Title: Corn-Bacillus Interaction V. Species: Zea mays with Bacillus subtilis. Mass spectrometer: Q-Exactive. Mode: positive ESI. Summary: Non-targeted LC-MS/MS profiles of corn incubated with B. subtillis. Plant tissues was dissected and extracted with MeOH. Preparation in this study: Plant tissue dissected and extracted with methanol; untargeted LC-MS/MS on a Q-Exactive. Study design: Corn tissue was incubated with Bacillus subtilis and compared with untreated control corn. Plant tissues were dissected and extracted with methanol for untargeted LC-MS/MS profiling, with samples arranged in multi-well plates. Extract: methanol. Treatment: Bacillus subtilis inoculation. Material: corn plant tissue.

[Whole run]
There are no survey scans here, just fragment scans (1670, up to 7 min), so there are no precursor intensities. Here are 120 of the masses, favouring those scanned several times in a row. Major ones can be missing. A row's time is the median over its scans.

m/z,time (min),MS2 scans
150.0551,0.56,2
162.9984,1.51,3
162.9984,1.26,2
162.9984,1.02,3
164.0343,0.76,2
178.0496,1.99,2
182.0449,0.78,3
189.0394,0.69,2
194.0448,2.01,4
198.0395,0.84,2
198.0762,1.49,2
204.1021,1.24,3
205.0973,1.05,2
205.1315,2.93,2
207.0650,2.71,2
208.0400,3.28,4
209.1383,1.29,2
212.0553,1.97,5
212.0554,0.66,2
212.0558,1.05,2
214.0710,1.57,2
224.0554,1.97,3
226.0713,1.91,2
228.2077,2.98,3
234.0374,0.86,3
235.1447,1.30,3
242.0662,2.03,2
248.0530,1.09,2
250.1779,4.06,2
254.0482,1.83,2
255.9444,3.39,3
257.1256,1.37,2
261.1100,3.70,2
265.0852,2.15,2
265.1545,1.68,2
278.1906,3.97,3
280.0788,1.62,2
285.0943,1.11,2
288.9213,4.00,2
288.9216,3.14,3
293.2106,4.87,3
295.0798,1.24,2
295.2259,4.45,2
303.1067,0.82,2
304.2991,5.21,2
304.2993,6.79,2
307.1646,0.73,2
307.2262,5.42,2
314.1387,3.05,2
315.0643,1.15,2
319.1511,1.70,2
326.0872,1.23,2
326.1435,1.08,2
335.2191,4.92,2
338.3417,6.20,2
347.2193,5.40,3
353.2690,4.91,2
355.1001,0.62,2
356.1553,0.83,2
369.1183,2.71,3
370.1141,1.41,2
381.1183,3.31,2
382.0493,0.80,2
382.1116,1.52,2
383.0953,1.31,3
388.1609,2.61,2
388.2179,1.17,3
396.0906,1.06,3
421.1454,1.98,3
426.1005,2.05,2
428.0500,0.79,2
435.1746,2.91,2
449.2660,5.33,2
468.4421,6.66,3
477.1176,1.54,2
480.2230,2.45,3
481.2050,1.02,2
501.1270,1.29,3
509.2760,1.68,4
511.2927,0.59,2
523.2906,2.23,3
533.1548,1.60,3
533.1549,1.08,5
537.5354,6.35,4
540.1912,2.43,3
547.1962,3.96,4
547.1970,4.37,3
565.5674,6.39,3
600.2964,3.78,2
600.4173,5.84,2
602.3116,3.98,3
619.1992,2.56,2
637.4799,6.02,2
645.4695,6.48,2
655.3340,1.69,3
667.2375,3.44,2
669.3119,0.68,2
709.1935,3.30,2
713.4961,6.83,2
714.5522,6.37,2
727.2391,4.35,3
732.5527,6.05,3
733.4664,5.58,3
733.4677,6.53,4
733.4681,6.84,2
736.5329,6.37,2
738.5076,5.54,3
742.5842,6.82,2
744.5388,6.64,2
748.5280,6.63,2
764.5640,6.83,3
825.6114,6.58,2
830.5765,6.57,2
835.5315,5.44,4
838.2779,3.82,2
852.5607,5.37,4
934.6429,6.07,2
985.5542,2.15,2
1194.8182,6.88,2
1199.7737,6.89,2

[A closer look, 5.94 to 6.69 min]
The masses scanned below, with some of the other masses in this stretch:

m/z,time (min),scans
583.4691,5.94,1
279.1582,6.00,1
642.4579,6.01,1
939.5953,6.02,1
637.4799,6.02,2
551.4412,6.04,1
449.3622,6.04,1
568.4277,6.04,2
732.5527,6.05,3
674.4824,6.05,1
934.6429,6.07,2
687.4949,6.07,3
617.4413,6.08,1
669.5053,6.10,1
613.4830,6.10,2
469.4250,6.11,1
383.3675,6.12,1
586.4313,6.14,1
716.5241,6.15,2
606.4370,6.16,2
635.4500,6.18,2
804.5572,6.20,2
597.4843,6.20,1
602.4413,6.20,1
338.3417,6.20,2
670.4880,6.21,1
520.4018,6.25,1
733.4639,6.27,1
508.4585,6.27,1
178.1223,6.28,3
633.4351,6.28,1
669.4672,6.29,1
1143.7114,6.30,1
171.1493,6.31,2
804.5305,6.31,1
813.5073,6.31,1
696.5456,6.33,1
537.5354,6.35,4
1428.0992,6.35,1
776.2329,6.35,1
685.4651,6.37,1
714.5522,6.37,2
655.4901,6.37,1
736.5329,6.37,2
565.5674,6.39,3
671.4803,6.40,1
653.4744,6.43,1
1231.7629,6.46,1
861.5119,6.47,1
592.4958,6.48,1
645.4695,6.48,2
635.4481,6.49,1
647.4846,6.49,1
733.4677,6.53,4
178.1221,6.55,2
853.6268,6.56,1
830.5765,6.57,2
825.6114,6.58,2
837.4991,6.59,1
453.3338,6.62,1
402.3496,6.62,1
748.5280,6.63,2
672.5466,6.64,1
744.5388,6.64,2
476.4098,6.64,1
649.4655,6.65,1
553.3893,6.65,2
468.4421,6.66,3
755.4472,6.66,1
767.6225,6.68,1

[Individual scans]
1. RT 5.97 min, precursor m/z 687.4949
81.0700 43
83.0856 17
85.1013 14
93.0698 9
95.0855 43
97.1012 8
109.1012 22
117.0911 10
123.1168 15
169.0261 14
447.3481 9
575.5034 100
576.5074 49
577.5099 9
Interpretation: Likely formula C38H71O8P ([M+H]+, ion C38H72O8P+). Confidence 0.97. Likely class: Glycerophospholipids.
Peak formulas, by exact mass:
  575.5034 C37H67O4+
  447.3481 C28H47O4+
  169.0261 C4H10O5P+
  123.1168 C9H15+
  117.0911 C6H13O2+
  109.1012 C8H13+
  97.1012 C7H13+
  95.0855 C7H11+
  93.0698 C7H9+
  85.1013 C6H13+
  83.0856 C6H11+
  81.0700 C6H9+

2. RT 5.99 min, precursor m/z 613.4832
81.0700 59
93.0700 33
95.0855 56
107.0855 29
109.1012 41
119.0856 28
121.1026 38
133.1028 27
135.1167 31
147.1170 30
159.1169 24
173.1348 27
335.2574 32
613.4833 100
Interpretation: Likely formula C39H64O5 ([M+H]+, ion C39H65O5+). Confidence 0.93. Likely class: Glycerolipids.
Peak formulas, by exact mass:
  613.4833 precursor
  335.2574 C21H35O3+
  159.1169 C12H15+
  147.1170 C11H15+
  135.1167 C10H15+
  119.0856 C9H11+
  109.1012 C8H13+
  107.0855 C8H11+
  95.0855 C7H11+
  93.0700 C7H9+
  81.0700 C6H9+

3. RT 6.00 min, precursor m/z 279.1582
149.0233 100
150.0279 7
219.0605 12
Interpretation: Likely formula C16H22O4 ([M+H]+, ion C16H23O4+). Confidence 0.87. Likely class: Benzene and substituted derivatives.
Peak formulas, by exact mass:
  149.0233 C8H5O3+

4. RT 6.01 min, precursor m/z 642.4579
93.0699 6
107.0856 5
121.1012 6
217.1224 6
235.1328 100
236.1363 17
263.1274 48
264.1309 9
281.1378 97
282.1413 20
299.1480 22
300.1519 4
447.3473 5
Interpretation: Tentative composition C35H64NO9+. This ion alone may not settle the call. Confidence 0.69.
Peak formulas, by exact mass:
  447.3473 C28H47O4+
  299.1480 C15H23O6+
  281.1378 C15H21O5+
  263.1274 C15H19O4+
  235.1328 C14H19O3+
  217.1224 C14H17O2+
  121.1012 C9H13+
  107.0856 C8H11+
  93.0699 C7H9+

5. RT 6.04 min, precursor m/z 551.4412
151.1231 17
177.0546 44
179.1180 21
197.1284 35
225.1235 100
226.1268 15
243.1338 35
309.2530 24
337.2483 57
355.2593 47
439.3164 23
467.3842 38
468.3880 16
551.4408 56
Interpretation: Tentative composition C32H59N2O5+. This scan alone may not settle the call. Confidence 0.74.
Peak formulas, by exact mass:
  551.4408 precursor
  467.3842 C27H51N2O4+ (C5H8O lost)
  439.3164 C24H43N2O5+
  355.2593 C19H35N2O4+
  337.2483 C19H33N2O3+
  309.2530 C18H33N2O2+
  243.1338 C11H19N2O4+
  225.1235 C11H17N2O3+
  197.1284 C10H17N2O2+
  179.1180 C10H15N2O+
  177.0546 C10H9O3+
  151.1231 C9H15N2+

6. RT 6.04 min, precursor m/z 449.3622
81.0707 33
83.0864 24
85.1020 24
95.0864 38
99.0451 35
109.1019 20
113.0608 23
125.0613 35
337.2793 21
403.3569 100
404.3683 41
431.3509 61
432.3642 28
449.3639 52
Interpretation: Losses from the precursor: H2O to 431.3509, CH2O2 to 403.3569.

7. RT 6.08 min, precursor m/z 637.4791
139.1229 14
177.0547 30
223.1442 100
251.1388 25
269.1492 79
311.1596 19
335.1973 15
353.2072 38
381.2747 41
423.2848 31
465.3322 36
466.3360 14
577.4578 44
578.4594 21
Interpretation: Losses from the precursor: C2H4O2 to 577.4578. Tentative formulas, best first: C36H65N2O7+ 0.52. Assuming C36H65N2O7+: fragments: 577.4578 C34H61N2O5+, 465.3322 C26H45N2O5+, 423.2848 C23H39N2O5+, 381.2747 C21H37N2O4+, 353.2072 C18H29N2O5+, 335.1973 C18H27N2O4+, 311.1596 C15H23N2O5+, 269.1492 C13H21N2O4+, 251.1388 C13H19N2O3+, 223.1442 C12H19N2O2+, 177.0547 C10H9O3+, 139.1229 C8H15N2+.

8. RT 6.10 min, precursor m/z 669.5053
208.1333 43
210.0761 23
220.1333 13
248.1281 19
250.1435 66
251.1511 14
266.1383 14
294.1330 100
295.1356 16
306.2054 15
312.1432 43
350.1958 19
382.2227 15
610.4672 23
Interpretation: Tentative composition C37H69N2O8+. This ion alone may not settle the call. Confidence 0.75.
Peak formulas, by exact mass:
  610.4672 C35H64NO7+ (C2H5NO lost)
  382.2227 C20H32NO6+
  350.1958 C19H28NO5+
  312.1432 C15H22NO6+
  306.2054 C18H28NO3+
  294.1330 C15H20NO5+
  266.1383 C14H20NO4+
  251.1511 C14H21NO3+•
  250.1435 C14H20NO3+
  248.1281 C14H18NO3+
  220.1333 C13H18NO2+
  210.0761 C10H12NO4+
  208.1333 C12H18NO2+

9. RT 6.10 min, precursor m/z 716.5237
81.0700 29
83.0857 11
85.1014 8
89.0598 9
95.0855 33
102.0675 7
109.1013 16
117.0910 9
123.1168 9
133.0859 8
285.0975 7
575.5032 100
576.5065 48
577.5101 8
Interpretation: phosphatidylethanolamine; PE 34:2; C39H74NO8P; [M+H]+.
Peak formulas, by exact mass:
  575.5032 C37H67O4+
  123.1168 C9H15+
  117.0910 C6H13O2+
  109.1013 C8H13+
  95.0855 C7H11+
  85.1014 C6H13+
  83.0857 C6H11+
  81.0700 C6H9+

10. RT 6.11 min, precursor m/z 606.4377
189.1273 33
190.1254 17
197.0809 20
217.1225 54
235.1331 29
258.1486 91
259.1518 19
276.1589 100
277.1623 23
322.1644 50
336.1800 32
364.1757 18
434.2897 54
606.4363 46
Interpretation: Tentative formulas, best first: C35H60NO7+ 0.38.

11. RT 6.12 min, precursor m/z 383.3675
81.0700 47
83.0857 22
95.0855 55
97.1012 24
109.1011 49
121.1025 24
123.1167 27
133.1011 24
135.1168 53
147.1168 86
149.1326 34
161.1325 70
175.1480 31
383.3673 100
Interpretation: Composition C28H47+; not identified further. Confidence 1.00. Likely class: Steroids and steroid derivatives.
Ranked candidates:
  26% Campesterol, CC(C)C(C)CCC(C)C1CCC2C3CC=C4CC(O)CCC4(C)C3CCC12C as [M+H-H2O]+
  4% 6alpha-hydroxycampestanol, CC(C)C(C)CCC(C)C1CCC2C3CC(O)C4CC(O)CCC4(C)C3CCC12C as [M+H-2H2O]+
  70% none of these
Peak formulas, by exact mass:
  383.3673 precursor
  175.1480 C13H19+
  161.1325 C12H17+
  149.1326 C11H17+
  147.1168 C11H15+
  135.1168 C10H15+
  133.1011 C10H13+
  123.1167 C9H15+
  109.1011 C8H13+
  97.1012 C7H13+
  95.0855 C7H11+
  83.0857 C6H11+
  81.0700 C6H9+

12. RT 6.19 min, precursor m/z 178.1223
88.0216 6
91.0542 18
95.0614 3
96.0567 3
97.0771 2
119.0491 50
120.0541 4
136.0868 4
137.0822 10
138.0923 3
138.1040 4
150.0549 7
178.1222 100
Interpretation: Composition C11H16NO+; not identified further. Confidence 0.96.
Peak formulas, by exact mass:
  178.1222 precursor
  138.0923 C8H12NO+ (C3H4 lost)
  119.0491 C8H7O+ (C3H9N lost)
  91.0542 C7H7+ (C4H9NO lost)

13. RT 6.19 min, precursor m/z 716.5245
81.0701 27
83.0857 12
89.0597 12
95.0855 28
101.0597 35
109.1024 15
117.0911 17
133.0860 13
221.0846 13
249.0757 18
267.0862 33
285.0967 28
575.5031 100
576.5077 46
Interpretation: [M+H]+ of PE 34:2, C39H74NO8P (rule-based lipid annotation).
Peak formulas, by exact mass:
  575.5031 C37H67O4+
  249.0757 C13H13O5+
  117.0911 C6H13O2+
  101.0597 C5H9O2+
  95.0855 C7H11+
  83.0857 C6H11+
  81.0701 C6H9+

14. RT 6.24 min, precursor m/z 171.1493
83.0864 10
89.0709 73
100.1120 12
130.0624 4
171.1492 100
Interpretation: Likely formula C9H18N2O ([M+H]+, ion C9H19N2O+). Confidence 0.96.
Ranked candidates for C9H18N2O [M+H]+:
  23% 1-Cyclohexyl-3-ethylurea, CCNC(=O)NC1CCCCC1
  7% 2-amino-N-cyclohexylpropanamide, CC(N)C(=O)NC1CCCCC1
  70% none of these
Peak formulas, by exact mass:
  171.1492 precursor
  100.1120 C6H14N+ (C3H5NO lost)
  89.0709 C3H9N2O+ (C6H10 lost)
  83.0864 C6H11+ (C3H8N2O lost)

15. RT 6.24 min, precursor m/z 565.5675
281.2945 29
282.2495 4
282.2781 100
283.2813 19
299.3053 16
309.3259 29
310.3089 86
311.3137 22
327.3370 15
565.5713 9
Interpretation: [M+H]+ of C36H72N2O2; probably N-[2-(hexadecanoylamino)ethyl]octadecanamide, CCCCCCCCCCCCCCCCCC(=O)NCCNC(=O)CCCCCCCCCCCCCCC or a near isomer. Confidence 0.73. Likely class: Fatty Acyls.
Peak formulas, by exact mass:
  565.5713 precursor
  327.3370 C20H43N2O+
  309.3259 C20H41N2+
  299.3053 C18H39N2O+
  282.2781 C18H36NO+
  281.2945 C18H37N2+

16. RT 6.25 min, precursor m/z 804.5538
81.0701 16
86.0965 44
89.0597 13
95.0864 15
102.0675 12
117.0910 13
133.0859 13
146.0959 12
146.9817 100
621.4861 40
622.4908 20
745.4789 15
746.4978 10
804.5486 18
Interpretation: Tentative composition C44H80NNaO8P+. This scan alone may not settle the call. Confidence 0.65.
Peak formulas, by exact mass:
  804.5486 precursor
  745.4789 C41H71NaO8P+ (C3H9N lost)
  146.9817 C2H5NaO4P+
  146.0959 C10H12N+
  117.0910 C6H13O2+
  95.0864 C7H11+
  86.0965 C5H12N+
  81.0701 C6H9+

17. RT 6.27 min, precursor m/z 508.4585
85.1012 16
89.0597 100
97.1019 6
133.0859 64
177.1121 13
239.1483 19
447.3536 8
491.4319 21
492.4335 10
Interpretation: Tentatively 2-[2-[2-[2-(2-octadecoxyethoxy)ethoxy]ethoxy]ethoxy]ethanol, CCCCCCCCCCCCCCCCCCOCCOCCOCCOCCOCCO or a related isomer (C28H58O6, [M+NH4]+). Confidence 0.59. Likely class: Organooxygen compounds.
Peak formulas, by exact mass:
  491.4319 C28H59O6+ (NH3 lost)
  239.1483 C10H23O6+
  97.1019 C7H13+
  85.1012 C6H13+

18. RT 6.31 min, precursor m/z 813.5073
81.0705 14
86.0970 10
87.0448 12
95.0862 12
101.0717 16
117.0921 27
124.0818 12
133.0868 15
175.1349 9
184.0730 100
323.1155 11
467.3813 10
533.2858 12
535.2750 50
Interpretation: Low-mass fragments fit 95.0862 C7H11+, 86.0970 C5H12N+, 81.0705 C6H9+.

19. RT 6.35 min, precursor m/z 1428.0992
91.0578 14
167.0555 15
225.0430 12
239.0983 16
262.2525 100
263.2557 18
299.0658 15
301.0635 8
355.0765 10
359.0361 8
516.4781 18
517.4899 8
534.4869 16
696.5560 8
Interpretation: A weak lead: HexCer 34:2;O3, C40H75NO9, [2M+H]+. This ion alone may not settle the call. Confidence 0.88.
Peak formulas, by exact mass:
  516.4781 C34H62NO2+
  359.0361 C12H11N2O11+
  299.0658 C15H11N2O5+
  262.2525 C18H32N+
  225.0430 C13H7NO3+•
  167.0555 C5H11O6+

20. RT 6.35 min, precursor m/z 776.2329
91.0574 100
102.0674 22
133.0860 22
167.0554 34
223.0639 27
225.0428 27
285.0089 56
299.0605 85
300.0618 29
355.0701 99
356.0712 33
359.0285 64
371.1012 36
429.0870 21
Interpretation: Likely siloxane background ion. Confidence 0.95.

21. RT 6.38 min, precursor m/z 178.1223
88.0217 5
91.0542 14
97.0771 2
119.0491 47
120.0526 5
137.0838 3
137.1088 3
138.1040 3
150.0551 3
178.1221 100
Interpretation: Composition C11H16NO+; not identified further. Confidence 0.96.
Peak formulas, by exact mass:
  178.1221 precursor
  119.0491 C8H7O+ (C3H9N lost)
  91.0542 C7H7+ (C4H9NO lost)

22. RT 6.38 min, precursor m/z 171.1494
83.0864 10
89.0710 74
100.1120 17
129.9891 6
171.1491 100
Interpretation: Likely formula C9H18N2O ([M+H]+, ion C9H19N2O+). Confidence 0.97.
Ranked candidates for C9H18N2O [M+H]+:
  24% 1-Cyclohexyl-3-ethylurea, CCNC(=O)NC1CCCCC1
  7% 2-amino-N-cyclohexylpropanamide, CC(N)C(=O)NC1CCCCC1
  69% none of these
Peak formulas, by exact mass:
  171.1491 precursor
  100.1120 C6H14N+ (C3H5NO lost)
  89.0710 C3H9N2O+ (C6H10 lost)
  83.0864 C6H11+ (C3H8N2O lost)

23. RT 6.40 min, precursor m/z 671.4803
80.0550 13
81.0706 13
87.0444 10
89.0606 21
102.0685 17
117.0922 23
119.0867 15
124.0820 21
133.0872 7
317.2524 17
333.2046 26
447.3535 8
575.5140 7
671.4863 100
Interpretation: Low-mass fragments fit 87.0444 C4H7O2+.

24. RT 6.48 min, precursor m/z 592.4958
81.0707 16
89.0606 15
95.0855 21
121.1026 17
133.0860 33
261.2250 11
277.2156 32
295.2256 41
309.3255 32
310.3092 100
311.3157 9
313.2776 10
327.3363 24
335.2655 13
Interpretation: Tentative composition C36H66NO5+. This scan alone may not settle the call. Confidence 0.80.
Peak formulas, by exact mass:
  310.3092 C20H40NO+
  295.2256 C18H31O3+
  277.2156 C18H29O2+
  95.0855 C7H11+
  81.0707 C6H9+

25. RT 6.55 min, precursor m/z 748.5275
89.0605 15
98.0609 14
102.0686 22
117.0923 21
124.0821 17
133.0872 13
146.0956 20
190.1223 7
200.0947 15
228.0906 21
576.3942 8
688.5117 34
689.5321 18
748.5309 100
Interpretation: No annotation.

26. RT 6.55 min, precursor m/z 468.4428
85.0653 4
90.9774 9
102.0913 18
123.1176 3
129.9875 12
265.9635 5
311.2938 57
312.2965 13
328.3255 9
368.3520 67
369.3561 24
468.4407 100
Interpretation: Tentatively CCCCCCCCCCCCCCCCCC(=O)OCCN1C(C)(C)CC(O)CC1(C)C or a related isomer (C29H57NO3, [M+H]+). Confidence 0.61. Likely class: Fatty Acyls.
Peak formulas, by exact mass:
  468.4407 precursor
  368.3520 C23H46NO2+
  311.2938 C20H39O2+
  123.1176 C9H15+
  102.0913 C5H12NO+
  85.0653 C5H9O+

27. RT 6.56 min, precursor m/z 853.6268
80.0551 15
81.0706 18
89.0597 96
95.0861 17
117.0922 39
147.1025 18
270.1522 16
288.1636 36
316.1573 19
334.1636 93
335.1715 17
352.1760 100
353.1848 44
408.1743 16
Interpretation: Low-mass fragments fit 95.0861 C7H11+, 89.0597 C4H9O2+.

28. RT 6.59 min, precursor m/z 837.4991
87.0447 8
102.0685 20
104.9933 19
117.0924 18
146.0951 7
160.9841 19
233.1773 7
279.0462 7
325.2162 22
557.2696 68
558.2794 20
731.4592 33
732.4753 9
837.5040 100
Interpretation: Low-mass fragments fit 87.0447 C4H7O2+.

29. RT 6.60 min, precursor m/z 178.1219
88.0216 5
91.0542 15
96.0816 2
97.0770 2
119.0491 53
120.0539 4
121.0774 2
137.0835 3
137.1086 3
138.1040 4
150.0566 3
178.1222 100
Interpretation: Composition C11H16NO+; not identified further. Confidence 0.96.
Peak formulas, by exact mass:
  178.1222 precursor
  119.0491 C8H7O+ (C3H9N lost)
  96.0816 C6H10N+ (C5H6O lost)
  91.0542 C7H7+ (C4H9NO lost)

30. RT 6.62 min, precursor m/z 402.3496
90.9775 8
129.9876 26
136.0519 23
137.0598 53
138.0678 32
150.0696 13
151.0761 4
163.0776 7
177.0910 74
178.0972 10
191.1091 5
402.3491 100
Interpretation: Tentative formulas, best first: C23H49NO2P+ 0.14.

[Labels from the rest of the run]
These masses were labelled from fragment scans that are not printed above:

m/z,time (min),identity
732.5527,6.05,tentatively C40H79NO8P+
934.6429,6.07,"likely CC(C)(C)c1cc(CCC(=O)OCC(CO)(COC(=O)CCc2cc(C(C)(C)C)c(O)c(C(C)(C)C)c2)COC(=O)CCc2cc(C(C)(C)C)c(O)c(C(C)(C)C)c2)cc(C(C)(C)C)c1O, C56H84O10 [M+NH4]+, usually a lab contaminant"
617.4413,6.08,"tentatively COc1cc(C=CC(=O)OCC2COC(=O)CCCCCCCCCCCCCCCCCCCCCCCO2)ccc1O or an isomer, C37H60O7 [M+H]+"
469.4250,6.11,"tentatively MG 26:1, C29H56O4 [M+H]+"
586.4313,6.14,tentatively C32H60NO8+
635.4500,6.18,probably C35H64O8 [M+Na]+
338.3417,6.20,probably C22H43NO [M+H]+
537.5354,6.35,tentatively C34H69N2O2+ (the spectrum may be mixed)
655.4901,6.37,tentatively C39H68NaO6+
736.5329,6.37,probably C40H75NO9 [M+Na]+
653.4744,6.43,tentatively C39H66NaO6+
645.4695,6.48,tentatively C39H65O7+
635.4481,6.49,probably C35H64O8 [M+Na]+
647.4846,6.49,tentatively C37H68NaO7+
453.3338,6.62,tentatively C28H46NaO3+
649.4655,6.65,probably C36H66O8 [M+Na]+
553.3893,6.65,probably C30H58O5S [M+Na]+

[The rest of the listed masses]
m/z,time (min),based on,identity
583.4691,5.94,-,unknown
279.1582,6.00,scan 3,probably C16H22O4 [M+H]+
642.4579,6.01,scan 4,tentatively C35H64NO9+
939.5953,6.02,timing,"probably [M+Na]+ of the molecule that gives 934.6429 (C56H84O10), usually a lab contaminant"
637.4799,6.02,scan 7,unknown
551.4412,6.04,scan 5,tentatively C32H59N2O5+
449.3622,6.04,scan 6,unknown
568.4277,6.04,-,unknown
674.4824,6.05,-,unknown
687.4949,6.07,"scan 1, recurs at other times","probably C38H71O8P [M+H]+ (perhaps background, or a peak's tail)"
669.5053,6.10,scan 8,tentatively C37H69N2O8+
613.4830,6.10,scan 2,probably C39H64O5 [M+H]+
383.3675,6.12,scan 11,C28H47+
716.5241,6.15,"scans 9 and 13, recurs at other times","PE 34:2, C39H74NO8P [M+H]+ (perhaps background, or a peak's tail)"
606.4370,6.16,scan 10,unknown
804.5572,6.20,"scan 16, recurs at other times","tentatively C44H80NNaO8P+ (perhaps background, or a peak's tail)"
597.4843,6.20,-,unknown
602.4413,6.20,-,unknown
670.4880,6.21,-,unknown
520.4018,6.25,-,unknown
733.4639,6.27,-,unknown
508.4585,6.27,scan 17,"tentatively 2-[2-[2-[2-(2-octadecoxyethoxy)ethoxy]ethoxy]ethoxy]ethanol or an isomer, C28H58O6 [M+NH4]+, usually a lab contaminant"
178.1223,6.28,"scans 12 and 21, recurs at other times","C11H16NO+ (perhaps background, or a peak's tail)"
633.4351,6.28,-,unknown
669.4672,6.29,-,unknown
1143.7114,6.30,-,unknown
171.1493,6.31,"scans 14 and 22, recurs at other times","probably C9H18N2O [M+H]+ (perhaps background, or a peak's tail)"
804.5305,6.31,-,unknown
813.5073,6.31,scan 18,unknown
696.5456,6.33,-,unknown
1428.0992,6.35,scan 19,"tentatively HexCer 34:2;O3, C40H75NO9 [2M+H]+"
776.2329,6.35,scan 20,probably a siloxane background ion
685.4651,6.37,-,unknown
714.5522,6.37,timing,probably [M+H]+ of the molecule that gives 1428.0992 (tentatively HexCer 34:2;O3)
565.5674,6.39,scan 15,"likely N-[2-(hexadecanoylamino)ethyl]octadecanamide or an isomer, C36H72N2O2 [M+H]+, usually a lab contaminant"
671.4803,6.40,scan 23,unknown
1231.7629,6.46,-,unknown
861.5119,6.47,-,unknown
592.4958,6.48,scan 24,tentatively C36H66NO5+
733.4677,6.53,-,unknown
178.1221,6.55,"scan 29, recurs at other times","C11H16NO+ (perhaps background, or a peak's tail)"
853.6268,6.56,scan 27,unknown
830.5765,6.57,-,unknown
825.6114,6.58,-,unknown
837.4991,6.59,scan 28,unknown
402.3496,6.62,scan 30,unknown
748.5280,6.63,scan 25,unknown
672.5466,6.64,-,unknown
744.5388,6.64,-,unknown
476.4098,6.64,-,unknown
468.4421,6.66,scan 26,"tentatively CCCCCCCCCCCCCCCCCC(=O)OCCN1C(C)(C)CC(O)CC1(C)C or an isomer, C29H57NO3 [M+H]+, usually a lab contaminant"
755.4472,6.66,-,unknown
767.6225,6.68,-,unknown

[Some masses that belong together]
- At 6.07 min, 2 masses probably come from one molecule, likely CC(C)(C)c1cc(CCC(=O)OCC(CO)(COC(=O)CCc2cc(C(C)(C)C)c(O)c(C(C)(C)C)c2)COC(=O)CCc2cc(C(C)(C)C)c(O)c(C(C)(C)C)c2)cc(C(C)(C)C)c1O (C56H84O10), usually a lab contaminant: 934.6429 [M+NH4]+ and 939.5953 [M+Na]+.
- At 6.35 min, 2 masses probably come from one molecule, tentatively HexCer 34:2;O3 (C40H75NO9): 1428.0992 [2M+H]+ and 714.5522 [M+H]+.